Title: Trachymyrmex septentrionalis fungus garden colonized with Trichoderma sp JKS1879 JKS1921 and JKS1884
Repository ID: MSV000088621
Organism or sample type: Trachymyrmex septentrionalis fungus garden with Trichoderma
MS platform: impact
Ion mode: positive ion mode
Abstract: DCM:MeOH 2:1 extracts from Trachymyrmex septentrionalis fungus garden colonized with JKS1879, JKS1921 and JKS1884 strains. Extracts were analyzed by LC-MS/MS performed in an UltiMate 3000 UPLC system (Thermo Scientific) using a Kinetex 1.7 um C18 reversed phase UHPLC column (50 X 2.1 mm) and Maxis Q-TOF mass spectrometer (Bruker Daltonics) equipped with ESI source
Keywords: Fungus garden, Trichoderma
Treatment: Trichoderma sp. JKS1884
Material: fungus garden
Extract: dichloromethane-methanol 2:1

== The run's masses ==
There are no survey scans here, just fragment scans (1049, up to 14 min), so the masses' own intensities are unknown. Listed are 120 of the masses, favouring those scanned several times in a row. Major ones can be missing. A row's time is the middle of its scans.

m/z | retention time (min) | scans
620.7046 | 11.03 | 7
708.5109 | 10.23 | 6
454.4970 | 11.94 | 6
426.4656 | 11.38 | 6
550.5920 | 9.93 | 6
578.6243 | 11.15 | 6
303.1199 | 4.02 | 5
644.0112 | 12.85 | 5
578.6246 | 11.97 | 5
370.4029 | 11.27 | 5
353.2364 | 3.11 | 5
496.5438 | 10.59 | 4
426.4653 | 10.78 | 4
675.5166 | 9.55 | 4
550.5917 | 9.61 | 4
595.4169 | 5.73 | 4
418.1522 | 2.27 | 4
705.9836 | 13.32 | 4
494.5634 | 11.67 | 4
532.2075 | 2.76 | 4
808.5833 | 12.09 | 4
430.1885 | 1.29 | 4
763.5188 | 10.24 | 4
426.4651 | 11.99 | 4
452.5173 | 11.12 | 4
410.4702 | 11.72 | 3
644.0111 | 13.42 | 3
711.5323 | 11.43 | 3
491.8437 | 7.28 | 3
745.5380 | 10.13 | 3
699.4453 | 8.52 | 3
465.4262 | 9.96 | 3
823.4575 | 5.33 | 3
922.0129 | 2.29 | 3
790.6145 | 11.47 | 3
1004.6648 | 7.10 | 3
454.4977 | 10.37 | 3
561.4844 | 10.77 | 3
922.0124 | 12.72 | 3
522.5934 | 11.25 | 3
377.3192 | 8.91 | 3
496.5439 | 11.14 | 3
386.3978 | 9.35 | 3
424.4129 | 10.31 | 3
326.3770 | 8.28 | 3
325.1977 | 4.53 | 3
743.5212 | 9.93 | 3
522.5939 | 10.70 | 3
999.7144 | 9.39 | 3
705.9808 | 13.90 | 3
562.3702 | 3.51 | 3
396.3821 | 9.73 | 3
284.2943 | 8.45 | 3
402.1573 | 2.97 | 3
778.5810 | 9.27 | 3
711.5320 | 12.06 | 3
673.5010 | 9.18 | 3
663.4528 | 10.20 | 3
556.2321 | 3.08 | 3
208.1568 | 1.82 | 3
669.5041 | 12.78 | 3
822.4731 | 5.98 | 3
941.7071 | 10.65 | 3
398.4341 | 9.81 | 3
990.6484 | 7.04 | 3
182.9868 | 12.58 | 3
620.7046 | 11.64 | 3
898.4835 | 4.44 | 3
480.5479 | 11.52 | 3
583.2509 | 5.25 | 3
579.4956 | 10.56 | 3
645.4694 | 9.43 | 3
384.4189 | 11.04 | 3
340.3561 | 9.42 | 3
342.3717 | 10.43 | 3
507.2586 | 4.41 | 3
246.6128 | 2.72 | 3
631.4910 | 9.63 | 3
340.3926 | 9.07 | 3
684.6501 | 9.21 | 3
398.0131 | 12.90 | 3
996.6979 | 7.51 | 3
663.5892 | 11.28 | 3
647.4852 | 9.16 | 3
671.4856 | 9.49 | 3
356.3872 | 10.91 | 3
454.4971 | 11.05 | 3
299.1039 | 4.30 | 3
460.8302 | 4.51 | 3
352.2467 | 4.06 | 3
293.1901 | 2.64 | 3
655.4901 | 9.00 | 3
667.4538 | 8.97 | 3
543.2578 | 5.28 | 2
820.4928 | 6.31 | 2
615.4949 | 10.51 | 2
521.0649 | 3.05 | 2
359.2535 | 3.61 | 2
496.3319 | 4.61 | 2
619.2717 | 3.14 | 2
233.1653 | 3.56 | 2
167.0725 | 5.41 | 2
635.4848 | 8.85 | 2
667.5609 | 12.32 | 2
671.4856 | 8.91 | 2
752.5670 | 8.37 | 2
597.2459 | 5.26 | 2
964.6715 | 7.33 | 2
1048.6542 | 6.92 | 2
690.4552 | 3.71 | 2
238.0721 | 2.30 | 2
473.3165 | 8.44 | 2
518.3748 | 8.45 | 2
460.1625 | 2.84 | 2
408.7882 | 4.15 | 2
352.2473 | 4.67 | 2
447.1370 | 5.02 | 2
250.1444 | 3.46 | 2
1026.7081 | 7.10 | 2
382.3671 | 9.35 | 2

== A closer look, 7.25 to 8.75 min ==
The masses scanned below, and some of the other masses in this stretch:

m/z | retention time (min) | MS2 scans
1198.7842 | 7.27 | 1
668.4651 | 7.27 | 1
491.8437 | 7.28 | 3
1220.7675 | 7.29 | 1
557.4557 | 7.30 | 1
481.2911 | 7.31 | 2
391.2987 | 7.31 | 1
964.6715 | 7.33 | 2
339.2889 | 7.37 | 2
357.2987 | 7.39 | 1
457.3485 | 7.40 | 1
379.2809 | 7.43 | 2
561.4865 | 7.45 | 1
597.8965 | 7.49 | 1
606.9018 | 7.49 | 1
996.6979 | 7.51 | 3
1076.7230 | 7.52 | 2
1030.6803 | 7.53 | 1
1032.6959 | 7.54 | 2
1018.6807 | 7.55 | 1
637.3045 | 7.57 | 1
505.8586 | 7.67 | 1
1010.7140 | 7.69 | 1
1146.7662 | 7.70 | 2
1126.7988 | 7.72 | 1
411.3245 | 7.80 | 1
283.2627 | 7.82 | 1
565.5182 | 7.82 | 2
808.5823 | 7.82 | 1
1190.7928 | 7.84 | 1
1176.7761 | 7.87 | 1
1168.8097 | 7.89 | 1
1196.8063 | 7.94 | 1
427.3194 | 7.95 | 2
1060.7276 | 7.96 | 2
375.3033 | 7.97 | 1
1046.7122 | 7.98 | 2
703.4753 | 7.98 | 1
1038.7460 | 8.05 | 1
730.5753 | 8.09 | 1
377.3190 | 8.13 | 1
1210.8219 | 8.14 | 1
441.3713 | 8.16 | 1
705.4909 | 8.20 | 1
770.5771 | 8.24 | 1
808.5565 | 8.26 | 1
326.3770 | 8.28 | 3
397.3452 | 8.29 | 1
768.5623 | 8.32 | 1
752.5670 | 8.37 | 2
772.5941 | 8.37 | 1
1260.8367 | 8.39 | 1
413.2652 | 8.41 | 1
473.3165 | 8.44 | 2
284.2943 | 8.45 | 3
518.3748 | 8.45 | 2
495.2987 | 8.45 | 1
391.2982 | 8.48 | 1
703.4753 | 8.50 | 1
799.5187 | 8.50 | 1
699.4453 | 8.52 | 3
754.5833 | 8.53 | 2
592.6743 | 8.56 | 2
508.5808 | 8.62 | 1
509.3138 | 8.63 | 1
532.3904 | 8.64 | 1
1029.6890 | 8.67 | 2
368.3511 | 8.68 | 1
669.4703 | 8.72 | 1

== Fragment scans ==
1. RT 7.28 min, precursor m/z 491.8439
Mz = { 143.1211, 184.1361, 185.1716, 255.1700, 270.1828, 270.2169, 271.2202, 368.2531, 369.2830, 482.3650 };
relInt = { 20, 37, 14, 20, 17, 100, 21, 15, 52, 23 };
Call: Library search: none. No confident formula.

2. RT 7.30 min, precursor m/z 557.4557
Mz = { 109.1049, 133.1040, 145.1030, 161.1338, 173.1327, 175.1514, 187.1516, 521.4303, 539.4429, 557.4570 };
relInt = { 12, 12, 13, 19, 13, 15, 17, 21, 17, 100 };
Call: Ion formula probably C36H61O4+.

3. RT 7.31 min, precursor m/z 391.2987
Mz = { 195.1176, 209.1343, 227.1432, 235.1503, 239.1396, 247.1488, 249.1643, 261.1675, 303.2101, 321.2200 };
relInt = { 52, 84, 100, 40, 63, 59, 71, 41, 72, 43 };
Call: The ion is C28H39O+. (p = 0.94).
Assigned peaks: m/z 303.2101 C23H27+; m/z 249.1643 C19H21+; m/z 247.1488 C19H19+; m/z 235.1503 C18H19+; m/z 227.1432 C16H19O+; m/z 209.1343 C16H17+; m/z 195.1176 C15H15+

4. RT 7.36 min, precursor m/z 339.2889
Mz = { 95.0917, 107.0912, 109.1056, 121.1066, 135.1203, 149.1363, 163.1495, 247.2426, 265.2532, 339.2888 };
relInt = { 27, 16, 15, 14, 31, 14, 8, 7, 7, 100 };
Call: The ion is C21H39O3+.

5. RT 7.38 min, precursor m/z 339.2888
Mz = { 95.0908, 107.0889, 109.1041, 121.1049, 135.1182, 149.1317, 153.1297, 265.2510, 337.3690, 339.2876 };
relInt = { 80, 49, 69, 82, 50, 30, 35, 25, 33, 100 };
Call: The ion is C21H39O3+.

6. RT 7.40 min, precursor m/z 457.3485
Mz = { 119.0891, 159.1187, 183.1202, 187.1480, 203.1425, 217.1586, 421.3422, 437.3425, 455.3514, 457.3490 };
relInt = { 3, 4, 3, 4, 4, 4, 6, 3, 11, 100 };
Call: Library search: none. No confident formula. Fragments with one fitting formula: 159.1187 C12H15+.

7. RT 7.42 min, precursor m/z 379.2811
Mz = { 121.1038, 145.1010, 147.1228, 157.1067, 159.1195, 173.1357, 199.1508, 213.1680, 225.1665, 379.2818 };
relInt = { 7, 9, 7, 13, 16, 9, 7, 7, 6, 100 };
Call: The ion is C21H40NaO4+. Another ion of the same compound would help confirm this.

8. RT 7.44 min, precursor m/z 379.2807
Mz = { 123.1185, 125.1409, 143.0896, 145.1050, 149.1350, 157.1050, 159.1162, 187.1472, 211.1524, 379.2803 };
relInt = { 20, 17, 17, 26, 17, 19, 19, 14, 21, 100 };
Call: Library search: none. No confident formula. Fragments with one fitting formula: 123.1185 C9H15+.

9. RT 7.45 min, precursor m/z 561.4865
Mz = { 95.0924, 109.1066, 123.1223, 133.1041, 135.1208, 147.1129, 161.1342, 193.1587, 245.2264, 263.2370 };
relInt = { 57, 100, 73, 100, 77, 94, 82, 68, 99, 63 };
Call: The ion is C36H65O4+. Much of the strong signal is not assigned to this ion.

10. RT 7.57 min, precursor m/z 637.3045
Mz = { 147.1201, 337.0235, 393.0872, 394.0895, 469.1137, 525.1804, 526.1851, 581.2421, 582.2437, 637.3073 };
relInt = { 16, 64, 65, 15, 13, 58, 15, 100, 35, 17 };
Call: Ion formula probably C33H51O8P2+. (p = 0.58).
Assigned peaks: m/z 637.3073 C33H51O8P2+ (precursor); m/z 581.2421 C29H43O8P2+; m/z 525.1804 C25H35O8P2+; m/z 393.0872 C15H23O8P2+
Candidates for C33H50O8P2 [M+H]+, with the chance of each: CC(C)(C)c1ccc(OP2(=O)OCC3(CO2)COP(=O)(Oc2ccc(C(C)(C)C)cc2C(C)(C)C)OC3)c(C(C)(C)C)c1: 0.47; something else: 0.53

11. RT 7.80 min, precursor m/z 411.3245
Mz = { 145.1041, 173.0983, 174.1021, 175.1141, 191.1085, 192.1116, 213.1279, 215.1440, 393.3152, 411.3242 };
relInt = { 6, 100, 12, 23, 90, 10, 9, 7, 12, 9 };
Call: The ion is C28H43O2+. (p = 1.00). Likely class: Steroids and steroid derivatives.
Assigned peaks: m/z 411.3242 C28H43O2+ (precursor); m/z 393.3152 C28H41O+; m/z 215.1440 C15H19O+; m/z 213.1279 C15H17O+; m/z 191.1085 C12H15O2+; m/z 175.1141 C12H15O+; m/z 173.0983 C12H13O+

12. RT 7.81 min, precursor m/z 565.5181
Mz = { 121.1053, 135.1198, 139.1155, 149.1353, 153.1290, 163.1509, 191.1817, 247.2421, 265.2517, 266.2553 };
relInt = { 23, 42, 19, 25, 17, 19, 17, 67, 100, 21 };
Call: The ion is C36H69O4+. A better scan would help confirm this.

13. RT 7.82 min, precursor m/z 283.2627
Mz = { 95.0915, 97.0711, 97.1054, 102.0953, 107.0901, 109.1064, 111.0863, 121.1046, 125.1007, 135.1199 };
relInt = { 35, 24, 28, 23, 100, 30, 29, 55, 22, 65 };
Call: Ion formula probably C18H35O2+. A better scan would help confirm this. Much of the strong signal is not assigned to this ion.

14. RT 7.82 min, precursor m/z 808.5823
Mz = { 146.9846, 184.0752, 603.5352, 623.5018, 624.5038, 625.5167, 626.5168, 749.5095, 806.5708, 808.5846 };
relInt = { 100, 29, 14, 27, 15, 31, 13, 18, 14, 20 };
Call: A weak lead: PC 38:5, C46H82NO8P, [M+H]+. A better scan would help confirm this. (p = 0.66).
Assigned peaks: m/z 808.5846 C46H83NO8P+ (precursor); m/z 623.5018 C34H72O7P+; m/z 603.5352 C39H71O4+; m/z 184.0752 C5H15NO4P+; m/z 146.9846 C4H4O4P+

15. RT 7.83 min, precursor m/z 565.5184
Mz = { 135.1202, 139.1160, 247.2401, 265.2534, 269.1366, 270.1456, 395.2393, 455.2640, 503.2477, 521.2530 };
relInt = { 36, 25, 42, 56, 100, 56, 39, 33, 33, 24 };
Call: Ion formula probably C36H69O4+.

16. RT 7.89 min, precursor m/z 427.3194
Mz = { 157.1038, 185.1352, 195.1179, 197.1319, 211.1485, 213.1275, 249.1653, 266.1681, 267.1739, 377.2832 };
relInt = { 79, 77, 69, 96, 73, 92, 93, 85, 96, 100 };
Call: Ion formula probably C28H43O3+. (p = 0.84).
Assigned peaks: m/z 377.2832 C27H37O+; m/z 267.1739 C19H23O+; m/z 266.1681 C19H22O+•; m/z 213.1275 C15H17O+; m/z 211.1485 C16H19+; m/z 195.1179 C15H15+

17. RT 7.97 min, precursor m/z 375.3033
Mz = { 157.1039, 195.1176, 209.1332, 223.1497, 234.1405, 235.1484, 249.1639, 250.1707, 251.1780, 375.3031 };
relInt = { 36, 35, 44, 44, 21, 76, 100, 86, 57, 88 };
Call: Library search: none. No confident formula.

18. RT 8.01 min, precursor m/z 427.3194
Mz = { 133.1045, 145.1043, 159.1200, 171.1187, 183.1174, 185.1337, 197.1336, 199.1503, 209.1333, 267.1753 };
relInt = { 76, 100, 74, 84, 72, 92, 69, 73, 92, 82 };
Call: The ion is C28H43O3+. (p = 1.00).
Assigned peaks: m/z 267.1753 C19H23O+; m/z 209.1333 C16H17+; m/z 199.1503 C15H19+; m/z 197.1336 C15H17+; m/z 185.1337 C14H17+; m/z 183.1174 C14H15+; m/z 171.1187 C13H15+

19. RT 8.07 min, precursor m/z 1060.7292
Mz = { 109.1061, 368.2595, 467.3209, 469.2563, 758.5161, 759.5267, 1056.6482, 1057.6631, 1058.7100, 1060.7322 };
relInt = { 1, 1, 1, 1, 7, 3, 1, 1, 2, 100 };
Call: Ion formula probably C60H102NO14+. (p = 0.58).
Assigned peaks: m/z 1060.7322 C60H102NO14+ (precursor); m/z 759.5267 C41H75O12+; m/z 758.5161 C41H74O12+•; m/z 469.2563 C35H33O+; m/z 368.2595 C24H34NO2+
Candidates for C60H98O14 [M+NH4]+, with the chance of each: C=C1C(O)C2OC3(CCC(C=CC(C)C4CC(C)=CC5(OC(CC(C)(O)C(=O)O)CCC5OC(=O)CCCCCCCCCCCCCCC)O4)O3)CCC2OC1C(O)CC(C)C1OC2(CCCCO2)CCC1C: 0.29; C=C1C(O)C2OC3(CCC(C=CC(C)C4CC(C)=CC5(OC(CC(C)(O)C(=O)O)CCC5OC(=O)CCCCCCCCCCCCCCC)O4)O3)CCC2OC1C(O)CC(C)C1CCCC2(OCCCC2C)O1: 0.05; C=C1C(O)C2OC3(CCC(C=CC(C)C4CC(C)=CC5(OC(CC(C)(O)C(=O)O)CCC5OC(=O)CCCCCCCCCCCCC(C)C)O4)O3)CCC2OC1C(O)CC(C)C1CCCC2(OCCCC2C)O1: 0.05; C=C1C(O)C2OC3(CCC(C=CC(C)C4CC(C)=CC5(OC(CC(C)(O)C(=O)O)CCC5OC(=O)CCCCCCCCCCCCC(C)C)O4)O3)CCC2OC1C(O)CC(C)C1OC2(CCCCO2)CCC1C: 0.04; something else: 0.57

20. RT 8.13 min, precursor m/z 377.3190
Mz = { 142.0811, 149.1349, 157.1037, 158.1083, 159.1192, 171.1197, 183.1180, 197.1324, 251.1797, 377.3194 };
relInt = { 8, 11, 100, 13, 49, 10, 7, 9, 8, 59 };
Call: Ion formula probably C28H41+. Another ion of the same compound would help confirm this. Much of the strong signal is not assigned to this ion.

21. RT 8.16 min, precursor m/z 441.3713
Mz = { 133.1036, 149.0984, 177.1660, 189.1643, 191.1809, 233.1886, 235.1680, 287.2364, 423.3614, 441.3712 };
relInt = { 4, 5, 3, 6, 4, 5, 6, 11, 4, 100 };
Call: The ion is C30H49O2+. A better scan would help confirm this.

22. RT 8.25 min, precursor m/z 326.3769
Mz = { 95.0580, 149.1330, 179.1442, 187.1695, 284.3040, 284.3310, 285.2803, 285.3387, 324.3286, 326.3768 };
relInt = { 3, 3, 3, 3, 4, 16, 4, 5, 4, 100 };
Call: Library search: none. No confident formula. Neutral losses: C3H6 to 284.3310.

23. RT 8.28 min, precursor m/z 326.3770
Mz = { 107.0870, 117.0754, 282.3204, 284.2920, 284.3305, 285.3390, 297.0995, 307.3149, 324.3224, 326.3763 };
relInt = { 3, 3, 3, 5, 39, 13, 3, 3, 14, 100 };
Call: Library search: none. No confident formula. Neutral losses: C3H6 to 284.3305. Fragments with one fitting formula: 107.0870 C8H11+.

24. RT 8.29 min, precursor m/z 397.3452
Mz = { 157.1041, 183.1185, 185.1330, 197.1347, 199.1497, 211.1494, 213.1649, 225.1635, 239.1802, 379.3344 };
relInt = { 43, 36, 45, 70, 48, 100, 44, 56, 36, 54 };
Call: The ion is C28H45O+. (p = 1.00). Likely class: Steroids and steroid derivatives.
Assigned peaks: m/z 239.1802 C18H23+; m/z 225.1635 C17H21+; m/z 213.1649 C16H21+; m/z 211.1494 C16H19+; m/z 199.1497 C15H19+; m/z 197.1347 C15H17+; m/z 185.1330 C14H17+; m/z 183.1185 C14H15+

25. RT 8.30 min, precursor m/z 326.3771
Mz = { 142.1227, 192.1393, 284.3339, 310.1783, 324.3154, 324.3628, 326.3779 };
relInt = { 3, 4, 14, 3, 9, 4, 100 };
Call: Ion formula probably C22H48N+.

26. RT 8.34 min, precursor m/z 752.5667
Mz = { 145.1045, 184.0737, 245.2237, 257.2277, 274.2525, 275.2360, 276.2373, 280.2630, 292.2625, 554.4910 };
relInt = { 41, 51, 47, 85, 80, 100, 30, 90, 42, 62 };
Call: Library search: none. No confident formula.

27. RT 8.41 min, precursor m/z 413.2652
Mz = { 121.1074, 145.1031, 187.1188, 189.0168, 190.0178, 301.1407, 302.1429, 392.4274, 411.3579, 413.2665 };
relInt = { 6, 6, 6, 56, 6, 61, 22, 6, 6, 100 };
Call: C24H38NaO4+; most likely C24H38O4 as [M+Na]+. No structure assigned. (p = 0.90). Likely class: Benzene and substituted derivatives.
Assigned peaks: m/z 413.2665 C24H38NaO4+ (precursor); m/z 301.1407 C16H22NaO4+; m/z 189.0168 C8H6NaO4+; m/z 145.1031 C11H13+
Candidates for C24H38O4 [M+Na]+, with the chance of each: Dioctyl Phthalate, CCCCCCCCOC(=O)c1ccccc1C(=O)OCCCCCCCC: 0.25; Diisooctyl phthalate, CC(C)CCCCCOC(=O)c1ccccc1C(=O)OCCCCCC(C)C: 0.04; bis(2-ethylhexyl) benzene-1,3-dicarboxylate, CCCCC(CC)COC(=O)c1cccc(C(=O)OCC(CC)CCCC)c1: 0.04; something else: 0.67

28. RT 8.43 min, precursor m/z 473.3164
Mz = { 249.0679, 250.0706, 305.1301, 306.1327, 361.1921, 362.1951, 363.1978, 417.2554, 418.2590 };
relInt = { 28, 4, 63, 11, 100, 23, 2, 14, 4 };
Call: C29H46O3P+; most likely C29H45O3P as [M+H]+. No structure assigned. (p = 0.94). Likely class: Benzene and substituted derivatives.
Assigned peaks: m/z 417.2554 C25H38O3P+; m/z 361.1921 C21H30O3P+; m/z 305.1301 C17H22O3P+; m/z 249.0679 C13H14O3P+
Candidates for C29H45O3P [M+H]+, with the chance of each: CC(C)(C)c1ccc(OP(C)(=O)Oc2ccc(C(C)(C)C)cc2C(C)(C)C)c(C(C)(C)C)c1: 0.25; bis(2,4-ditert-butylphenyl) methyl phosphite, COP(Oc1ccc(C(C)(C)C)cc1C(C)(C)C)Oc1ccc(C(C)(C)C)cc1C(C)(C)C: 0.14; Cc1cc(C(C)(C)C)c(OP(O)Oc2ccc(C(C)(C)C)cc2C(C)(C)C)c(C(C)(C)C)c1: 0.11; something else: 0.50

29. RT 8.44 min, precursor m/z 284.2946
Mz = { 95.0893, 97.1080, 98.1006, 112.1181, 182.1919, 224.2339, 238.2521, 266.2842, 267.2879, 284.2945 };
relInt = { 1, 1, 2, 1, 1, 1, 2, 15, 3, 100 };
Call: C18H38NO+; most likely C18H37NO as [M+H]+. No structure assigned. A better scan would help confirm this. (p = 0.80).
Assigned peaks: m/z 284.2945 C18H38NO+ (precursor); m/z 266.2842 C18H36N+; m/z 182.1919 C12H24N+

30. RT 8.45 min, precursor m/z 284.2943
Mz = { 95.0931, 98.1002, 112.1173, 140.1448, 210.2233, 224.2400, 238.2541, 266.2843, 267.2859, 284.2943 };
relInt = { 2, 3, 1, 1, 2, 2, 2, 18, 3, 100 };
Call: C18H38NO+; most likely C18H37NO as [M+H]+. No structure assigned. (p = 0.96).
Assigned peaks: m/z 284.2943 C18H38NO+ (precursor); m/z 266.2843 C18H36N+; m/z 238.2541 C16H32N+; m/z 224.2400 C15H30N+; m/z 210.2233 C14H28N+; m/z 140.1448 C9H18N+
Candidates for C18H37NO [M+H]+, with the chance of each: N-octadecylidenehydroxylamine, CCCCCCCCCCCCCCCCCC=NO: 0.32; N-octadecan-2-ylidenehydroxylamine, CCCCCCCCCCCCCCCCC(C)=NO: 0.13; something else: 0.55

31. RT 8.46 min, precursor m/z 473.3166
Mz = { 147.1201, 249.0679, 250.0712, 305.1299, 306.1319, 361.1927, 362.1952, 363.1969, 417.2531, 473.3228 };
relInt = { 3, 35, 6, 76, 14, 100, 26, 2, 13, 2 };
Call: C29H46O3P+; most likely C29H45O3P as [M+H]+. No structure assigned. (p = 0.94). Likely class: Benzene and substituted derivatives.
Assigned peaks: m/z 473.3228 C29H46O3P+ (precursor); m/z 361.1927 C21H30O3P+; m/z 305.1299 C17H22O3P+; m/z 249.0679 C13H14O3P+
Candidates for C29H45O3P [M+H]+, with the chance of each: CC(C)(C)c1ccc(OP(C)(=O)Oc2ccc(C(C)(C)C)cc2C(C)(C)C)c(C(C)(C)C)c1: 0.25; bis(2,4-ditert-butylphenyl) methyl phosphite, COP(Oc1ccc(C(C)(C)C)cc1C(C)(C)C)Oc1ccc(C(C)(C)C)cc1C(C)(C)C: 0.14; Cc1cc(C(C)(C)C)c(OP(O)Oc2ccc(C(C)(C)C)cc2C(C)(C)C)c(C(C)(C)C)c1: 0.11; something else: 0.50

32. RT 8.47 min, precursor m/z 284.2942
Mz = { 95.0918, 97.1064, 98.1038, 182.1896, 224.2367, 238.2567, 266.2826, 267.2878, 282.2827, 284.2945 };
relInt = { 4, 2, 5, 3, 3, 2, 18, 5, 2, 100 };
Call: The ion is C18H38NO+. A better scan would help confirm this.

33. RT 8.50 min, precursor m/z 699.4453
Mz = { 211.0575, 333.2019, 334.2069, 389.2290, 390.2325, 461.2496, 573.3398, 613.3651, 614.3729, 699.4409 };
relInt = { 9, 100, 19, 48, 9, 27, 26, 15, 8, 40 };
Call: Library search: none. Candidate ion formulas, none certain: C43H57F2N4O2+ 0.14.

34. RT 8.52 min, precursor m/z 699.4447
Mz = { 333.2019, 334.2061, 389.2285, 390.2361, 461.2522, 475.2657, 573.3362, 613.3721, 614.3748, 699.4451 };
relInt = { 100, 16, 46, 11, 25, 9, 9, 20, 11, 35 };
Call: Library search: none. Candidate ion formulas, none certain: C43H57F2N4O2+ 0.13.

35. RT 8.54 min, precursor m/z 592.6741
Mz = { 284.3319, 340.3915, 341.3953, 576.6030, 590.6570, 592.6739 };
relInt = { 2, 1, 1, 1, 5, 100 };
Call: The ion is C41H86N+. A better scan would help confirm this.

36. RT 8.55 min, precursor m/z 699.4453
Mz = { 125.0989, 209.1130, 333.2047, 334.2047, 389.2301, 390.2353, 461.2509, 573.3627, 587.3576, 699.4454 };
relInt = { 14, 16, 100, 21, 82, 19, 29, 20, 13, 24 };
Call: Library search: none. No confident formula.

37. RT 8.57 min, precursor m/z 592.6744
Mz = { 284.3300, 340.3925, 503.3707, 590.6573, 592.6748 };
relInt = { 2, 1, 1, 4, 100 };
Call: The ion is C41H86N+. A better scan would help confirm this.

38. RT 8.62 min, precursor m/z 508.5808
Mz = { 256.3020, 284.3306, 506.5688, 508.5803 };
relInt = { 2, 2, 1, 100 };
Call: C35H74N+; most likely C35H73N as [M+H]+. No structure assigned. (p = 0.79). Likely class: Organonitrogen compounds.
Assigned peaks: m/z 508.5803 C35H74N+ (precursor); m/z 284.3306 C19H42N+; m/z 256.3020 C17H38N+
Candidates for C35H73N [M+H]+, with the chance of each: N-hexadecyl-N-methyloctadecan-1-amine, CCCCCCCCCCCCCCCCCCN(C)CCCCCCCCCCCCCCCC: 0.41; something else: 0.59

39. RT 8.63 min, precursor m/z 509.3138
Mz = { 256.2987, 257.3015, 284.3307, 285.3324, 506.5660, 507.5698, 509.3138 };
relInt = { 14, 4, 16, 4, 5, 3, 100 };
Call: Ion formula probably C30H47NaO3P+. Another ion of the same compound would help confirm this.

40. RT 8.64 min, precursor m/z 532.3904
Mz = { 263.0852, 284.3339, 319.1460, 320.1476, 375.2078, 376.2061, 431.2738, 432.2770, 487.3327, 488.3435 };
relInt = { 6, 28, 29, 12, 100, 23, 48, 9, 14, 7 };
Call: The ion is C32H55NO3P+. (p = 0.98). Likely class: Benzene and substituted derivatives.
Assigned peaks: m/z 487.3327 C30H48O3P+; m/z 431.2738 C26H40O3P+; m/z 376.2061 C21H31NO3P+; m/z 375.2078 C22H32O3P+; m/z 319.1460 C18H24O3P+; m/z 284.3339 C19H42N+

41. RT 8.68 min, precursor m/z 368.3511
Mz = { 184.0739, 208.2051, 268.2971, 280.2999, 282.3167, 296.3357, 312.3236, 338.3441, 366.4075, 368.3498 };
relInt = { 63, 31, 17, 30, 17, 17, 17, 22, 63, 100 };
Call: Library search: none. No confident formula. Neutral losses: CH2O to 338.3441.

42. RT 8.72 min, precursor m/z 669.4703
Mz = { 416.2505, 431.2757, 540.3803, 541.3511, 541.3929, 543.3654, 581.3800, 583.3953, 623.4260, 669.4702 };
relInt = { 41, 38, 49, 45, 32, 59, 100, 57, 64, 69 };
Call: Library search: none. Candidate ion formulas, none certain: C36H65N2O9+ 0.51. The first would be C36H64N2O9 as [M+H]+. Assuming C36H65N2O9+: peaks explained: 623.4260 C34H59N2O8+, 583.3953 C31H55N2O8+, 581.3800 C31H53N2O8+, 543.3654 C28H51N2O8+, 541.3929 C34H53O5+, 431.2757 C21H39N2O7+.

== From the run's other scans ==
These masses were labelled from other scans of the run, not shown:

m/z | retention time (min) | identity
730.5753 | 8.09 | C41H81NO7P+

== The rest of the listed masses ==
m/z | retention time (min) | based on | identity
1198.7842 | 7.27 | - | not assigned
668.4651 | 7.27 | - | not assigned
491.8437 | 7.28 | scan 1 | not assigned
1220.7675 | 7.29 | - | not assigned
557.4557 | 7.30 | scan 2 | tentatively C36H61O4+
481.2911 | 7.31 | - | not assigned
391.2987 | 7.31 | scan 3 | C28H39O+
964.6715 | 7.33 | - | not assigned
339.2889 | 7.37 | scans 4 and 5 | probably C21H39O3+
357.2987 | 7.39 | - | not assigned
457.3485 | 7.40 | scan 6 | not assigned
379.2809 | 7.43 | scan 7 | probably C21H40NaO4+
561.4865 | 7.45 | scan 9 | probably C36H65O4+ (the spectrum may be mixed)
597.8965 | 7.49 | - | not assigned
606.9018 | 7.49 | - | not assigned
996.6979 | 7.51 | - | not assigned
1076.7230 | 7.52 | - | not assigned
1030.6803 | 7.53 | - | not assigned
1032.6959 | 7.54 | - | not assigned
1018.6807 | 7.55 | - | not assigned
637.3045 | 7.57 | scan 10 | tentatively C33H51O8P2+
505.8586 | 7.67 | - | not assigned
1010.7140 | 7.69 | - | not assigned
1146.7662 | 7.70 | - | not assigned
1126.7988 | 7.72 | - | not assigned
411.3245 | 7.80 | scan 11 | C28H43O2+
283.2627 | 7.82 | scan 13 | tentatively C18H35O2+ (the spectrum may be mixed)
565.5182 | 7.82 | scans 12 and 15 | probably C36H69O4+
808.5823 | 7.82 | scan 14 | tentatively PC 38:5, C46H82NO8P [M+H]+
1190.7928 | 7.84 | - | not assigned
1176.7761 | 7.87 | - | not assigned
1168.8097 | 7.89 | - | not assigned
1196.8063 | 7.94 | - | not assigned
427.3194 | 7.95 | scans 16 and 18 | tentatively C28H43O3+
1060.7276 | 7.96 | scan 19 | tentatively C60H102NO14+
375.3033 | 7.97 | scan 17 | not assigned
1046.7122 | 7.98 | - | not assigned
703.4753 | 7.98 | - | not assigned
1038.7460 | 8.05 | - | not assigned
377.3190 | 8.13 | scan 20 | tentatively C28H41+ (the spectrum may be mixed)
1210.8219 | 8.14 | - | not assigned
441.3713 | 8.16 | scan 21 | probably C30H49O2+
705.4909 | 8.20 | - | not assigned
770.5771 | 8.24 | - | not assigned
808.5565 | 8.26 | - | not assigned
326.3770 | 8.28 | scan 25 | tentatively C22H48N+
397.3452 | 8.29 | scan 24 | C28H45O+
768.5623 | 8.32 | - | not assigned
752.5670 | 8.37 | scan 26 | not assigned
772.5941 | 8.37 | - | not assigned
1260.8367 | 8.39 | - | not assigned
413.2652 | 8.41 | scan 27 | probably C24H38O4 [M+Na]+
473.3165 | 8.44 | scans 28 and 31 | probably C29H45O3P [M+H]+
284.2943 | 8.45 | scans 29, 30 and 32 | probably C18H37NO [M+H]+
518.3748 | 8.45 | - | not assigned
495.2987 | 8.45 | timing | probably [M+Na]+ of the molecule that gives 473.3165 (C29H45O3P)
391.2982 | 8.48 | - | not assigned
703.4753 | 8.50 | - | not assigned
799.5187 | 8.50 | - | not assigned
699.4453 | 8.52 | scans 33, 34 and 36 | not assigned
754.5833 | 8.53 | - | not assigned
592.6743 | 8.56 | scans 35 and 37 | probably C41H86N+
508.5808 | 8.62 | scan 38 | probably C35H73N [M+H]+
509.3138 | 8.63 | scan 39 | tentatively C30H47NaO3P+
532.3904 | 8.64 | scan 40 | C32H55NO3P+
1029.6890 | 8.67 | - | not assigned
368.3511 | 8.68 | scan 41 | not assigned
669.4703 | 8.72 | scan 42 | not assigned

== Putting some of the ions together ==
- At 8.44 min, 2 masses probably come from one molecule, C29H45O3P: 473.3165 [M+H]+ and 495.2987 [M+Na]+.